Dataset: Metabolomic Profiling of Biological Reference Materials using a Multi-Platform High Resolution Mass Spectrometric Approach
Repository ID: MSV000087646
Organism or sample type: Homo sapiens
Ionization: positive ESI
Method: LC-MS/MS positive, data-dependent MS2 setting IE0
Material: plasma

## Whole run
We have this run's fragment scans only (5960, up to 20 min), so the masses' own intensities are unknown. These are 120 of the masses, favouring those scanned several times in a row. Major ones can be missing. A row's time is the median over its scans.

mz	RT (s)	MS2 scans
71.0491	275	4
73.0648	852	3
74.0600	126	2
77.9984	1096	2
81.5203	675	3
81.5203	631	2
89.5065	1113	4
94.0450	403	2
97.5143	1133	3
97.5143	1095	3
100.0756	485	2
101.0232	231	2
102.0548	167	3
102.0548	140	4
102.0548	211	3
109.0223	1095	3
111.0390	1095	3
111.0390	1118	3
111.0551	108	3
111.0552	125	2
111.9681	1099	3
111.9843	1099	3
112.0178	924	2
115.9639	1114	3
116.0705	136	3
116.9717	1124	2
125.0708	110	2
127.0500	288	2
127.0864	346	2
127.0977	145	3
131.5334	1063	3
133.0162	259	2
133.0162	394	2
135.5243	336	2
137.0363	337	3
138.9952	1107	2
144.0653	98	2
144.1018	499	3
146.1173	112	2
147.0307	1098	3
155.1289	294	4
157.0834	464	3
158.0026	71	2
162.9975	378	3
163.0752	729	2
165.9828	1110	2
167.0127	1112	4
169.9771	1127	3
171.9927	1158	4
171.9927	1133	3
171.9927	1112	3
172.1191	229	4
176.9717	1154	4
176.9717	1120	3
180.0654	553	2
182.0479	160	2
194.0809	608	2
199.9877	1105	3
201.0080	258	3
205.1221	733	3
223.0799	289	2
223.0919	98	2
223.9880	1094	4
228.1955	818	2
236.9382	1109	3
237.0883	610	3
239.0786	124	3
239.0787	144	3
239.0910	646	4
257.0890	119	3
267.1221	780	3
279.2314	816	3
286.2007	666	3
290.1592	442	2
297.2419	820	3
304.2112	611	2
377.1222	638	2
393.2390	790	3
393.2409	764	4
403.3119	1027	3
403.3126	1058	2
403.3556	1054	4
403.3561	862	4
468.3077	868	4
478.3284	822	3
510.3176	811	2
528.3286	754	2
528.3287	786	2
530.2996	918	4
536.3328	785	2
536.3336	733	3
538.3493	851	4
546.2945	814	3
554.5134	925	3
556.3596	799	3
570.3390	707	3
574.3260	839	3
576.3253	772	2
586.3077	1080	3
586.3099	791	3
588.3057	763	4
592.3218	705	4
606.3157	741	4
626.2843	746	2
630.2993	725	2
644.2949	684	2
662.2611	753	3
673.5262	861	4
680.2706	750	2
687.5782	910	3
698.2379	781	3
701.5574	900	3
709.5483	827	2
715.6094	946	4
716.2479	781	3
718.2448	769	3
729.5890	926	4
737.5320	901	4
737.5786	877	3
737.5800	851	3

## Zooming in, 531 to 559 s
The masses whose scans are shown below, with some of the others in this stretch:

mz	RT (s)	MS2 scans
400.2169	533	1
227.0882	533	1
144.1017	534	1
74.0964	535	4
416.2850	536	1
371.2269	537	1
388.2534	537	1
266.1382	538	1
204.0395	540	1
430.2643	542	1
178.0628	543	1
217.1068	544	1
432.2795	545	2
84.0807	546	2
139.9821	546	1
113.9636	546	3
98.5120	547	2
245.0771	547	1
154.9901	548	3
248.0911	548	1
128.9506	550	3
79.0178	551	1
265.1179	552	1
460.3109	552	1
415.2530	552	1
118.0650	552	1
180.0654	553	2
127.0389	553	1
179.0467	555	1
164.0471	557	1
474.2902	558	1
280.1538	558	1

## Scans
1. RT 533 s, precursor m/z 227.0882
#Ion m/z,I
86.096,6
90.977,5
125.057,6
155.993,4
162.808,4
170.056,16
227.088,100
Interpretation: Low-mass fragments fit 170.056 C6H8N3O3+.

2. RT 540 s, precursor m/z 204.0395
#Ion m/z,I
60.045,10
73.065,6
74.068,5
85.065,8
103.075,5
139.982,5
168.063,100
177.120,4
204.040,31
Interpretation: Precursor loses HCl to 168.063.

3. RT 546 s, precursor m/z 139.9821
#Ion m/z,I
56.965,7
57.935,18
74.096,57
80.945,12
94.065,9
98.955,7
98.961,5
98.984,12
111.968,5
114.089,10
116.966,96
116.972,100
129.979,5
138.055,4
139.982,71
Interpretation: Likely inorganic or metal-containing ion.

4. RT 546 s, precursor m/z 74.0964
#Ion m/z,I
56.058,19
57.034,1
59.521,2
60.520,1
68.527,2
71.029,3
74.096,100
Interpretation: Ion formula C4H12N+; adduct and structure open.

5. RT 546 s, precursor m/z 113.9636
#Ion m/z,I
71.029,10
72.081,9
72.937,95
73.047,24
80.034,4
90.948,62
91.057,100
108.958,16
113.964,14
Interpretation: Likely iron adduct ion: FeC2H4NO+.

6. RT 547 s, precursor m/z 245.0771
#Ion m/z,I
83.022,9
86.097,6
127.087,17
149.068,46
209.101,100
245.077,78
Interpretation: Precursor loses HCl to 209.101. Low-mass fragments fit 127.087 C6H11N2O+, 86.097 C5H12N+.

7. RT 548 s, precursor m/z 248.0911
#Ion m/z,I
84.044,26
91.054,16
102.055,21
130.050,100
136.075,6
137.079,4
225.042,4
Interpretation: [M+H-H2O]+ of C13H15NO5; a weak lead is N-Phenylacetylglutamic acid, O=C(O)CCC(NC(=O)Cc1ccccc1)C(=O)O or something close to it.
Fragment ions: 84.044 = C4H6NO+; 91.054 = C7H7+; 102.055 = C4H8NO2+; 130.050 = C5H8NO3+; 136.075 = C8H10NO+
Candidates for C13H15NO5 [M+H-H2O]+, with the chance of each: 0.44 N-Phenylacetylglutamic acid, O=C(O)CCC(NC(=O)Cc1ccccc1)C(=O)O; 0.56 something else

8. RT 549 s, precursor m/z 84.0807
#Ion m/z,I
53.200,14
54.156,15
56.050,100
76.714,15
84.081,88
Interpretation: Ion C5H10N+, likely [M+H]+ of C5H9N; structure open. A better scan would help confirm this.
Fragment ions: 56.050 = C3H6N+ (loss of C2H4); 84.081 = C5H10N+ (precursor)

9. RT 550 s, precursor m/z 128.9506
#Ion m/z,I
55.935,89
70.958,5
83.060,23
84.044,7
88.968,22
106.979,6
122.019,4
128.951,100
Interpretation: Likely inorganic or metal-containing ion.

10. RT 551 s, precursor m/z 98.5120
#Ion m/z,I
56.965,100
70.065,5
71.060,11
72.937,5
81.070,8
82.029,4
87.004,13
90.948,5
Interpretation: Not annotated.

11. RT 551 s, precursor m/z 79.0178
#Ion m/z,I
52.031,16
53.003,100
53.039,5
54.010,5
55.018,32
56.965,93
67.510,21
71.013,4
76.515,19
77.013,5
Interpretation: Ion formula C5H3O+; adduct and structure open. Another ion of the same compound would help confirm this.

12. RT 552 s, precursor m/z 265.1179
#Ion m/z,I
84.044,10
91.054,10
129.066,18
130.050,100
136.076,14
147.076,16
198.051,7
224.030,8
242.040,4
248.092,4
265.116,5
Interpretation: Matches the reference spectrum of Phenylacetylglutamine. Formula C13H16N2O4, ion [M+H]+, structure NC(=O)CCC(NC(=O)Cc1ccccc1)C(=O)O.
Fragment ions: 84.044 = C4H6NO+; 91.054 = C7H7+ benzyl/tropylium; 129.066 = C5H9N2O2+; 130.050 = C5H8NO3+ (piece *C(CCC(N)=O)C(=O)O); 136.076 = C8H10NO+ (piece *NC(=O)Cc1ccccc1); 147.076 = C5H11N2O3+ (piece *NC(CCC(N)=O)C(=O)O); 248.092 = C13H14NO4+ (loss of NH3); 265.116 = C13H17N2O4+ (precursor)

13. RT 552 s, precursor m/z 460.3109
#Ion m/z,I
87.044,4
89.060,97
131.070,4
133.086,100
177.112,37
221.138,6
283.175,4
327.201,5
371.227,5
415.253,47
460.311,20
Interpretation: [M+NH4]+ of C20H42O10; best candidate, uncertain: PEG-10EO, CCOCCOCCOCCOCCOCCOCCOCCOCCOCCO.
Fragment ions: 87.044 = C4H7O2+; 89.060 = C4H9O2+; 131.070 = C6H11O3+; 133.086 = C6H13O3+; 177.112 = C8H17O4+; 221.138 = C10H21O5+; 283.175 = C12H27O7+; 327.201 = C14H31O8+; 371.227 = C16H35O9+ (loss of C4H11NO); 415.253 = C18H39O10+ (loss of C2H7N); 460.311 = C20H46NO10+ (precursor)
Candidates for C20H42O10 [M+NH4]+, with the chance of each: 0.55 PEG-10EO, CCOCCOCCOCCOCCOCCOCCOCCOCCOCCO; 0.45 something else

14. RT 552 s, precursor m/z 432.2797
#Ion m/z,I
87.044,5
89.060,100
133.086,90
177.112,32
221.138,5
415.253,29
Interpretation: [M+NH4]+ of C18H38O10, probably Nonaethylene glycol, OCCOCCOCCOCCOCCOCCOCCOCCOCCO.
Fragment ions: 87.044 = C4H7O2+; 89.060 = C4H9O2+ (piece *CCOCCO); 133.086 = C6H13O3+ (piece *CCOCCOCCO); 177.112 = C8H17O4+ (piece *CCOCCOCCOCCO); 221.138 = C10H21O5+ (piece *CCOCCOCCOCCOCCO); 415.253 = C18H39O10+ (loss of NH3)
Candidates for C18H38O10 [M+NH4]+, with the chance of each: 0.88 Nonaethylene glycol, OCCOCCOCCOCCOCCOCCOCCOCCOCCO; 0.12 something else

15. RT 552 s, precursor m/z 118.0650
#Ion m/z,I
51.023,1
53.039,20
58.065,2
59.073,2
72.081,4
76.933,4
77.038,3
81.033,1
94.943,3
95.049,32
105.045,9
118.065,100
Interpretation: Ion formula C8H8N+; adduct and structure open.

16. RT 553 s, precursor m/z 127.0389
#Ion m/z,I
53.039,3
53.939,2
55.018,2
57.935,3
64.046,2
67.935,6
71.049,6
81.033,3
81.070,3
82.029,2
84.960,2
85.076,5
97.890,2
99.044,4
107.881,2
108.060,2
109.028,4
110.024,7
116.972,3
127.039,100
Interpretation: Ion formula C6H7O3+; adduct and structure open.

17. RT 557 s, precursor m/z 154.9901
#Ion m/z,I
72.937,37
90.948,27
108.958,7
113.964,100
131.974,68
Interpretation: Likely inorganic or metal-containing ion.

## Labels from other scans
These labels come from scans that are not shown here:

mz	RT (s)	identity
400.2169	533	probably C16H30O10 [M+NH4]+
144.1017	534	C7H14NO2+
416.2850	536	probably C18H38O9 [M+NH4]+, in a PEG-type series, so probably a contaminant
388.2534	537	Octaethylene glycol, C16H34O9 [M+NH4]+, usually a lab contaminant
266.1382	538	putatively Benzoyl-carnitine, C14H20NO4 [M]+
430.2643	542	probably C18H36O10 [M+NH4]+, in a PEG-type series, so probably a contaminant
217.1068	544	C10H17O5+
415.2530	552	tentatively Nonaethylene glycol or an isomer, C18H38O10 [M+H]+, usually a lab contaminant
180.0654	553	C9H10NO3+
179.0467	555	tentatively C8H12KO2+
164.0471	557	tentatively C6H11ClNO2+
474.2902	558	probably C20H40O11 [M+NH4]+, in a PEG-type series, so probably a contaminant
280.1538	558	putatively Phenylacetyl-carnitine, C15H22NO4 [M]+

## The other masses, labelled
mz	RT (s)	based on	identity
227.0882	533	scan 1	unknown
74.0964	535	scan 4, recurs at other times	probably C4H12N+ (perhaps background, or a peak's tail)
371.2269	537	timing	probably [M+H]+ of the molecule that gives 388.2534 (Octaethylene glycol), usually a lab contaminant
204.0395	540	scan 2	unknown
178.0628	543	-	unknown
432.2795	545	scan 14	likely Nonaethylene glycol, C18H38O10 [M+NH4]+, usually a lab contaminant
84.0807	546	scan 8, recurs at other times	probably C5H9N [M+H]+ (perhaps background, or a peak's tail)
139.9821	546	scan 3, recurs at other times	probably an inorganic or metal-containing ion (perhaps background, or a peak's tail)
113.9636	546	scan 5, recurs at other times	probably an iron adduct ion (perhaps background, or a peak's tail)
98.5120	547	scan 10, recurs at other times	unknown (perhaps background, or a peak's tail)
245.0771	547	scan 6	unknown
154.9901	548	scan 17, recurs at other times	probably an inorganic or metal-containing ion (perhaps background, or a peak's tail)
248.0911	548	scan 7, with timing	tentatively N-Phenylacetylglutamic acid or an isomer, C13H15NO5 [M+H-H2O]+, though it may just be [M+H-NH3]+ of the molecule that gives 265.1179 (putatively Phenylacetylglutamine)
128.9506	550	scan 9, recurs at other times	probably an inorganic or metal-containing ion (perhaps background, or a peak's tail)
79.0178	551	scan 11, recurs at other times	probably C5H3O+ (perhaps background, or a peak's tail)
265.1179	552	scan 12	putatively Phenylacetylglutamine, C13H16N2O4 [M+H]+
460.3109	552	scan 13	tentatively PEG-10EO, C20H42O10 [M+NH4]+, usually a lab contaminant
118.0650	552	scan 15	probably C8H8N+
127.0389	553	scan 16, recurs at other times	probably C6H7O3+ (perhaps background, or a peak's tail)

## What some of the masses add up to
- At 537 s, 2 masses probably come from one molecule, Octaethylene glycol (C16H34O9), usually a lab contaminant: 388.2534 [M+NH4]+ and 371.2269 [M+H]+.